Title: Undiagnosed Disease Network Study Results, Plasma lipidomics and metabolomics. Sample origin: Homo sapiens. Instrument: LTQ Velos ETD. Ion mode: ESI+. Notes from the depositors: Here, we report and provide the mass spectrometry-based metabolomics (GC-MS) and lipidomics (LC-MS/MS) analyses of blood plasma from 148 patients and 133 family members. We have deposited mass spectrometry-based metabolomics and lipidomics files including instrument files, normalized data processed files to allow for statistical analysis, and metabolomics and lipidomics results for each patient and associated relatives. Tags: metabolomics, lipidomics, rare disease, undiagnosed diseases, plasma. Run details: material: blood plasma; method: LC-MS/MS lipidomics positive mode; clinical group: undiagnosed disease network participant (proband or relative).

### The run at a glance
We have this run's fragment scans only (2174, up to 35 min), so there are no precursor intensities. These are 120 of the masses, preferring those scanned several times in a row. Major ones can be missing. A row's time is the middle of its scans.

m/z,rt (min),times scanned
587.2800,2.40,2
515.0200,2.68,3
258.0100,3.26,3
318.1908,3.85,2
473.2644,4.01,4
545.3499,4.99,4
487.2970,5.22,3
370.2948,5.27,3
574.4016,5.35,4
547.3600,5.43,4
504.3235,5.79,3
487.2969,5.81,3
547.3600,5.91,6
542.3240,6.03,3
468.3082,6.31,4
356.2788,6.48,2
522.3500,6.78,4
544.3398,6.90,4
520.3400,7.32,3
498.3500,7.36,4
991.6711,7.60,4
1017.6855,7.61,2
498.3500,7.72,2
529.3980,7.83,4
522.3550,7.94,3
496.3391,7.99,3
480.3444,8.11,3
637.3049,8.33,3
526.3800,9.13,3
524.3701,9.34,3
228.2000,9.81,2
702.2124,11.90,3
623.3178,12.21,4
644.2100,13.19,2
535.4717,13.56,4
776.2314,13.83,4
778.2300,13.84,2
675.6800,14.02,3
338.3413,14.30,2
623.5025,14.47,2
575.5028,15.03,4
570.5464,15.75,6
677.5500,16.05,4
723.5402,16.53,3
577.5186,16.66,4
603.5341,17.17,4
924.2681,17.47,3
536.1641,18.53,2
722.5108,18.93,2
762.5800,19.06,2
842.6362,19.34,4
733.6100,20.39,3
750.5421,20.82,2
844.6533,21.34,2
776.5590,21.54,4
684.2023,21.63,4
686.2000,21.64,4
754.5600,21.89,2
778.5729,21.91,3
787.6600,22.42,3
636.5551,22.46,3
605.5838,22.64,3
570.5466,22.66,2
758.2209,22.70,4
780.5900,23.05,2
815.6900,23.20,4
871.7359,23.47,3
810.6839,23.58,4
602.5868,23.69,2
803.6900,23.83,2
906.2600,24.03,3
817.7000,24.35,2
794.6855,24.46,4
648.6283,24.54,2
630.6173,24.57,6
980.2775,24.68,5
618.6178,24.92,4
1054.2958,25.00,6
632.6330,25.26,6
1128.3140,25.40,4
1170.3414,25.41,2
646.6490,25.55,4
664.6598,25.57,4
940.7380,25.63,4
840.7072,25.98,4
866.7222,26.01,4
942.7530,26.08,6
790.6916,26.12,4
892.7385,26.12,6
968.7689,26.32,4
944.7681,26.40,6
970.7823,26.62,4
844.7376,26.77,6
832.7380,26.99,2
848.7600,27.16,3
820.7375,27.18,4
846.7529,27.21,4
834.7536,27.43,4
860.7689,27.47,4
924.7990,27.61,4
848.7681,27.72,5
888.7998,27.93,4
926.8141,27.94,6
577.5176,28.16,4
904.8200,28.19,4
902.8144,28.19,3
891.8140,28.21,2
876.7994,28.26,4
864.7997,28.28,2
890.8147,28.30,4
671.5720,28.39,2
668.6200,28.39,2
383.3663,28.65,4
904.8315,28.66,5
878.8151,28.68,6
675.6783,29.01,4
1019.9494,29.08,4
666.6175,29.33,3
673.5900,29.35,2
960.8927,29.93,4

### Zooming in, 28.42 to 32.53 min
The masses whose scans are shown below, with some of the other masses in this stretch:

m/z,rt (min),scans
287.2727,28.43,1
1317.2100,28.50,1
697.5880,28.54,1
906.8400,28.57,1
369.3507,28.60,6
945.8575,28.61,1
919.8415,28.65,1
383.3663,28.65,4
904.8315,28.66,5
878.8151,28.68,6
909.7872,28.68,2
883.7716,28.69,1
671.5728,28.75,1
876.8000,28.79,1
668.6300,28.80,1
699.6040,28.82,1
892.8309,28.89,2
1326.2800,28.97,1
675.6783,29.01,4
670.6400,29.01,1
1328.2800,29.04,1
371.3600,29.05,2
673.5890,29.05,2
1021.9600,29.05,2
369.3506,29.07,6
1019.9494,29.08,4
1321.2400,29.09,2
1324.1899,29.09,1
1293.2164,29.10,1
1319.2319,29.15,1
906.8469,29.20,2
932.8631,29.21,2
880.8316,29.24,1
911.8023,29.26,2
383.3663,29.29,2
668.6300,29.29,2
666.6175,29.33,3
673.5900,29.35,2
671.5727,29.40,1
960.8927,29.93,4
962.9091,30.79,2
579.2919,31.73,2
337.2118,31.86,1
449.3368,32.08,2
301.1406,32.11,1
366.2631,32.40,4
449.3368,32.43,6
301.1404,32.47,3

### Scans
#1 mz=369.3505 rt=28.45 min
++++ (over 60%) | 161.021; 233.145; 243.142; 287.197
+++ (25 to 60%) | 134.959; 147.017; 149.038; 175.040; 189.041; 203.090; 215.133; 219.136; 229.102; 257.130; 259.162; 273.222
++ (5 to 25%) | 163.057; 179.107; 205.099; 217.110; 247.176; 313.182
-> Composition C27H45+; not identified further. This scan alone may not settle the call. Some main peaks are unassigned, so the spectrum may be mixed.

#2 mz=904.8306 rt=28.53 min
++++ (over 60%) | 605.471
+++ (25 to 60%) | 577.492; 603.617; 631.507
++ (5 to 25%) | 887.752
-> Best ion formula, uncertain: C57H110NO6+. Some main peaks are unassigned, so the spectrum may be mixed.

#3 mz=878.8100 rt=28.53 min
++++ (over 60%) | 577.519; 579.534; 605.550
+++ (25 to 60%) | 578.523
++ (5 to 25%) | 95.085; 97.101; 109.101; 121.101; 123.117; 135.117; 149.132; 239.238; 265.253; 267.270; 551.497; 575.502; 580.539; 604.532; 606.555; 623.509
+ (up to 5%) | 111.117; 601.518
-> Best ion formula, uncertain: C55H106NO6+.

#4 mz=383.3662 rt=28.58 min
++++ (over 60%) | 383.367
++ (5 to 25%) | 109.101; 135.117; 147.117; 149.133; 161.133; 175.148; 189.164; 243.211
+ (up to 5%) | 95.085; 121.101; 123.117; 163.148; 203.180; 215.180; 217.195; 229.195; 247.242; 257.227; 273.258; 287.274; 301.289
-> Composition C28H47+; not identified further. Confidence 1.00.
Assigned peaks: m/z 95.085 C7H11+ | m/z 109.101 C8H13+ | m/z 121.101 C9H13+ | m/z 123.117 C9H15+ | m/z 135.117 C10H15+ | m/z 147.117 C11H15+ | m/z 149.133 C11H17+ | m/z 161.133 C12H17+ | m/z 163.148 C12H19+ | m/z 175.148 C13H19+ | m/z 189.164 C14H21+ (C14H26 lost) | m/z 203.180 C15H23+ (C13H24 lost) | m/z 215.180 C16H23+ (C12H24 lost) | m/z 217.195 C16H25+ (C12H22 lost) | m/z 229.195 C17H25+ (C11H22 lost) | m/z 243.211 C18H27+ (C10H20 lost) | m/z 247.242 C18H31+ (C10H16 lost) | m/z 257.227 C19H29+ (C9H18 lost) | m/z 273.258 C20H33+ (C8H14 lost) | m/z 287.274 C21H35+ (C7H12 lost) | m/z 301.289 C22H37+ (C6H10 lost) | m/z 383.367 precursor

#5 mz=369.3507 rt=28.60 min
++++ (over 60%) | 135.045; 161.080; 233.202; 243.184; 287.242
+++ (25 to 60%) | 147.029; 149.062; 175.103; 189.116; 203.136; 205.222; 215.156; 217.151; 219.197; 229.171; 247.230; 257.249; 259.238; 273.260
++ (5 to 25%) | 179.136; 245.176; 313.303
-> Composition C27H45+; not identified further. This scan alone may not settle the call. Some main peaks are unassigned, so the spectrum may be mixed.

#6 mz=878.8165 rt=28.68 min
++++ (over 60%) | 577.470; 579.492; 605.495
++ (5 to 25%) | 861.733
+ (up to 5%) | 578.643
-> Best ion formula, uncertain: C55H108NO6+. This scan alone may not settle the call. Some main peaks are unassigned, so the spectrum may be mixed.

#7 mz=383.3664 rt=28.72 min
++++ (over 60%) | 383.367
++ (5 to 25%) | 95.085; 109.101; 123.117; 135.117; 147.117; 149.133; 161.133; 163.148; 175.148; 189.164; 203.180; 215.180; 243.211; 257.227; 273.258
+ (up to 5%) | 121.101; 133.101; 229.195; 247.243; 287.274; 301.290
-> Composition C28H47+; not identified further. Confidence 1.00. Likely class: Steroids and steroid derivatives.
Assigned peaks: m/z 95.085 C7H11+ | m/z 109.101 C8H13+ | m/z 121.101 C9H13+ | m/z 123.117 C9H15+ | m/z 133.101 C10H13+ | m/z 135.117 C10H15+ | m/z 147.117 C11H15+ | m/z 149.133 C11H17+ | m/z 161.133 C12H17+ | m/z 163.148 C12H19+ | m/z 175.148 C13H19+ | m/z 189.164 C14H21+ (C14H26 lost) | m/z 203.180 C15H23+ (C13H24 lost) | m/z 215.180 C16H23+ (C12H24 lost) | m/z 229.195 C17H25+ (C11H22 lost) | m/z 243.211 C18H27+ (C10H20 lost) | m/z 247.243 C18H31+ (C10H16 lost) | m/z 257.227 C19H29+ (C9H18 lost) | m/z 273.258 C20H33+ (C8H14 lost) | m/z 287.274 C21H35+ (C7H12 lost) | m/z 301.290 C22H37+ (C6H10 lost) | m/z 383.367 precursor

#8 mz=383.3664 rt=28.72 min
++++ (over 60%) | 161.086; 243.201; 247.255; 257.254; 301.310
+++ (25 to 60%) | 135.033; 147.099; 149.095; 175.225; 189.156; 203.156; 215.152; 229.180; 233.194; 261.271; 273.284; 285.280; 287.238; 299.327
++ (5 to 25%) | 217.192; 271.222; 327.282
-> Composition C28H47+; not identified further. This scan alone may not settle the call. Some main peaks are unassigned, so the spectrum may be mixed.

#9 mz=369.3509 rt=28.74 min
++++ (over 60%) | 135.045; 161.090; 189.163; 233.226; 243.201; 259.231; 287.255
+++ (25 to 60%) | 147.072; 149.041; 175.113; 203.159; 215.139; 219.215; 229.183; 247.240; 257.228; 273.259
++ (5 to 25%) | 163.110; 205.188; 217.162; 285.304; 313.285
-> Best ion formula, uncertain: C27H45+. Some main peaks are unassigned, so the spectrum may be mixed.

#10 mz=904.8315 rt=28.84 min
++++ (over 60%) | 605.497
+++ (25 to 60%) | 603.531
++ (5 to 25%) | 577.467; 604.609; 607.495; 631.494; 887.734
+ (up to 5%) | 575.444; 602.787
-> Best ion formula, uncertain: C57H110NO6+.

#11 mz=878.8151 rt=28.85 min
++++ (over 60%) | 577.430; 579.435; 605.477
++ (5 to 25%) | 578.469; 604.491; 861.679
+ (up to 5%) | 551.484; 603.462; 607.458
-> Best ion formula, uncertain: C55H108NO6+. This scan alone may not settle the call. Some main peaks are unassigned, so the spectrum may be mixed.

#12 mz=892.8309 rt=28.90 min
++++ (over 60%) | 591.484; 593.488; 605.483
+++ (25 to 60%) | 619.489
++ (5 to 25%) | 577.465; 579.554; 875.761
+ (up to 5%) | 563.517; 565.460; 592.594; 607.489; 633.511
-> Best ion formula, uncertain: C56H110NO6+. This scan alone may not settle the call. Some main peaks are unassigned, so the spectrum may be mixed.

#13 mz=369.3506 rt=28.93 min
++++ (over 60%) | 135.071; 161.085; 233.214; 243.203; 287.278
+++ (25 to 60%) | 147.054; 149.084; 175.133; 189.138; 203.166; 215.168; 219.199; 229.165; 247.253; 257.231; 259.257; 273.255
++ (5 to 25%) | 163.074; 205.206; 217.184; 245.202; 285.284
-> Composition C27H45+; not identified further. This scan alone may not settle the call. Some main peaks are unassigned, so the spectrum may be mixed.

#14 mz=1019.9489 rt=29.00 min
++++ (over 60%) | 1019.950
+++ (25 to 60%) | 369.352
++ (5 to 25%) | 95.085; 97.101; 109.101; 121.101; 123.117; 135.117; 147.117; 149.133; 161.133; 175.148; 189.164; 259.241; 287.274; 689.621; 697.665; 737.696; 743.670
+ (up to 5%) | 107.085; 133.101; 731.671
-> C72H123O2+; most likely C72H122O2 as [M+H]+. No structure assigned. This scan alone may not settle the call. Confidence 0.71.
Assigned peaks: m/z 95.085 C7H11+ | m/z 97.101 C7H13+ | m/z 107.085 C8H11+ | m/z 109.101 C8H13+ | m/z 121.101 C9H13+ | m/z 123.117 C9H15+ | m/z 133.101 C10H13+ | m/z 135.117 C10H15+ | m/z 147.117 C11H15+ | m/z 149.133 C11H17+ | m/z 161.133 C12H17+ | m/z 175.148 C13H19+ | m/z 189.164 C14H21+ | m/z 287.274 C21H35+ | m/z 369.352 C27H45+ | m/z 697.665 C51H85+ | m/z 731.671 C51H87O2+ | m/z 737.696 C54H89+ | m/z 743.670 C52H87O2+ | m/z 1019.950 precursor
Candidates for C72H122O2 [M+H]+, with the chance of each: CC(C)CCCC(C)C1CCC2C3CC=C4CC(CCCCCCCCC=CCCCCCCCC(=O)OC5CCC6(C)C(=CCC7C6CCC6(C)C(C(C)CCCC(C)C)CCC76)C5)CCC4(C)C3CCC12C (0.25) | other (0.75)

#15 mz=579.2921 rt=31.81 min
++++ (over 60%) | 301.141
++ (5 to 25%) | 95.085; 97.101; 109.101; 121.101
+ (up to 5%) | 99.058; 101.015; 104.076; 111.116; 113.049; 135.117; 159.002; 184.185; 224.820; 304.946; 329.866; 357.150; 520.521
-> Best ion formula, uncertain: C32H44NaO8+. Confidence 0.59.
Assigned peaks: m/z 95.085 C7H11+ | m/z 97.101 C7H13+ | m/z 109.101 C8H13+ | m/z 121.101 C9H13+ | m/z 301.141 C16H22NaO4+

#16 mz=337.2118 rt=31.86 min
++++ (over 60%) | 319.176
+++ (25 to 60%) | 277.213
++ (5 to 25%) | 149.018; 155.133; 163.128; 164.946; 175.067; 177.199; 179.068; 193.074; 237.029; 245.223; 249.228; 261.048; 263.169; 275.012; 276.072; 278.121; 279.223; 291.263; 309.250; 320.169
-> Best ion formula, uncertain: C18H29N2O4+.

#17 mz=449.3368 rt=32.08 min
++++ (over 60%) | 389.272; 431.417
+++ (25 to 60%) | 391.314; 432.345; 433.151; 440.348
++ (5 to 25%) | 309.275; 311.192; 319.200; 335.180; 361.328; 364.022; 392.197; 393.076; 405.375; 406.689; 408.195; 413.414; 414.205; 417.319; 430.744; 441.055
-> Best ion formula, uncertain: C26H45N2O4+. This scan alone may not settle the call. Some main peaks are unassigned, so the spectrum may be mixed.

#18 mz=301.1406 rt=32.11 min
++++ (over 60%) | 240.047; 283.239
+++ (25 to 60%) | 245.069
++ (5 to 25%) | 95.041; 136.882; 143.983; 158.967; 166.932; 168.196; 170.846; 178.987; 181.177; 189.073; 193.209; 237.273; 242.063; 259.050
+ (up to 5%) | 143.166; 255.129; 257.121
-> Best ion formula, uncertain: C16H22NaO4+. This scan alone may not settle the call. Some main peaks are unassigned, so the spectrum may be mixed.

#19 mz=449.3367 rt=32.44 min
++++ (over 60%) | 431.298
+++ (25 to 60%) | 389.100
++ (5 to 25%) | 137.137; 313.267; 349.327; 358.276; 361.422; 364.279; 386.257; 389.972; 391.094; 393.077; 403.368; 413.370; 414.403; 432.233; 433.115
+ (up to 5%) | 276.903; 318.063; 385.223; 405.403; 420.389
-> Best ion formula, uncertain: C26H45N2O4+. This scan alone may not settle the call. Some main peaks are unassigned, so the spectrum may be mixed.

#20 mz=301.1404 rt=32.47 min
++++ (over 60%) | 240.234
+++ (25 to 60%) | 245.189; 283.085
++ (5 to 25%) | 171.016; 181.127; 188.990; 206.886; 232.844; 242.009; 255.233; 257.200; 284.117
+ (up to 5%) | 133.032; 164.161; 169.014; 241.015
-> Best ion formula, uncertain: C16H22NaO4+. This scan alone may not settle the call. Some main peaks are unassigned, so the spectrum may be mixed.

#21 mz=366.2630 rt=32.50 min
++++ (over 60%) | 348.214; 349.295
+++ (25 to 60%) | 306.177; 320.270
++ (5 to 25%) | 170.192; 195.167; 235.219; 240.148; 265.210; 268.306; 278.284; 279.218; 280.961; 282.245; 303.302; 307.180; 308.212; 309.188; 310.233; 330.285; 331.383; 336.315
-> Best ion formula, uncertain: C21H36NO4+. Some main peaks are unassigned, so the spectrum may be mixed.

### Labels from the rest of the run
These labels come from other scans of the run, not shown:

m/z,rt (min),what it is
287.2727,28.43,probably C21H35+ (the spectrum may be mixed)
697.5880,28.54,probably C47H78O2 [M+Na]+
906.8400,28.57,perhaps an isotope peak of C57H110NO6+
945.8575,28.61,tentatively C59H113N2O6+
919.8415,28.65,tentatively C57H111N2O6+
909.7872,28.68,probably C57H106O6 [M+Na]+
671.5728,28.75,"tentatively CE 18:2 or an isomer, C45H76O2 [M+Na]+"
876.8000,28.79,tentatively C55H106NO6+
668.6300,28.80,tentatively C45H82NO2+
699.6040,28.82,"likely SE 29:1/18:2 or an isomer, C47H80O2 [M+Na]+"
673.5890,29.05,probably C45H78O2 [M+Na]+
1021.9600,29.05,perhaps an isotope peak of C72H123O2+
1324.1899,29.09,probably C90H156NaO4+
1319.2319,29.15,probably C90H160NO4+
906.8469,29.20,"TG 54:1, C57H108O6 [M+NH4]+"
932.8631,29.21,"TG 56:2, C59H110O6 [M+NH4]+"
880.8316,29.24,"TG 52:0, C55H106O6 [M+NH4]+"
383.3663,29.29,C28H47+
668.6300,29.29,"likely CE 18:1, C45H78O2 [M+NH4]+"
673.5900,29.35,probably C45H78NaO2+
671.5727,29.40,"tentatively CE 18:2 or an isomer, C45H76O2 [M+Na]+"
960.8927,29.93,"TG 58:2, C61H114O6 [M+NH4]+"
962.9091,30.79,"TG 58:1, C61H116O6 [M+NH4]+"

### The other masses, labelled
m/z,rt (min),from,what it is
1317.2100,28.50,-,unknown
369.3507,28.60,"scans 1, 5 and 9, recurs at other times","probably C27H45+ (the spectrum may be mixed) (perhaps background, or a peak's tail)"
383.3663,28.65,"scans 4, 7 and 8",C28H47+
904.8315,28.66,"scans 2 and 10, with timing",probably [M+NH4]+ of the molecule that gives 909.7872 (C57H106O6)
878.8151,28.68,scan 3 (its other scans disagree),perhaps an isotope peak of C55H106NO6+
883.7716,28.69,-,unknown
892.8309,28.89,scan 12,tentatively C56H110NO6+ (the spectrum may be mixed)
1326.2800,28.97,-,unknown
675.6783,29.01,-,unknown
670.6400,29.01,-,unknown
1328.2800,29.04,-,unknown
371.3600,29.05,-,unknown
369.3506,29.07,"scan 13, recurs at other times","probably C27H45+ (the spectrum may be mixed) (perhaps background, or a peak's tail)"
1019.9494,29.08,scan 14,probably C72H122O2 [M+H]+
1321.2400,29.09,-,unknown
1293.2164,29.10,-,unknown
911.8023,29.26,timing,probably [M+Na]+ of the molecule that gives 906.8469 (TG 54:1)
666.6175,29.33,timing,probably [M+NH4]+ of the molecule that gives 671.5727 (tentatively CE 18:2 or an isomer)
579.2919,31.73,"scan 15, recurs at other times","tentatively C32H44NaO8+ (perhaps background, or a peak's tail)"
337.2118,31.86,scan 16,tentatively C18H29N2O4+
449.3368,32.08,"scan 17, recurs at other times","tentatively C26H45N2O4+ (the spectrum may be mixed) (perhaps background, or a peak's tail)"
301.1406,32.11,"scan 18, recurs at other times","tentatively C16H22NaO4+ (the spectrum may be mixed) (perhaps background, or a peak's tail)"
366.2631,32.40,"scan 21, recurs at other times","tentatively C21H36NO4+ (the spectrum may be mixed) (perhaps background, or a peak's tail)"
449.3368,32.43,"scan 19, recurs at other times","tentatively C26H45N2O4+ (the spectrum may be mixed) (perhaps background, or a peak's tail)"
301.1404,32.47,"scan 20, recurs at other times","tentatively C16H22NaO4+ (the spectrum may be mixed) (perhaps background, or a peak's tail)"

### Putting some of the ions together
- At 28.68 min, 2 masses probably come from one molecule, C57H106O6: 909.7872 [M+Na]+ and 904.8315 [M+NH4]+.
- At 29.20 min, 2 masses probably come from one molecule, TG 54:1 (C57H108O6): 906.8469 [M+NH4]+ and 911.8023 [M+Na]+.
- At 29.40 min, 2 masses probably come from one molecule, tentatively CE 18:2 or an isomer (C45H76O2): 671.5727 [M+Na]+ and 666.6175 [M+NH4]+.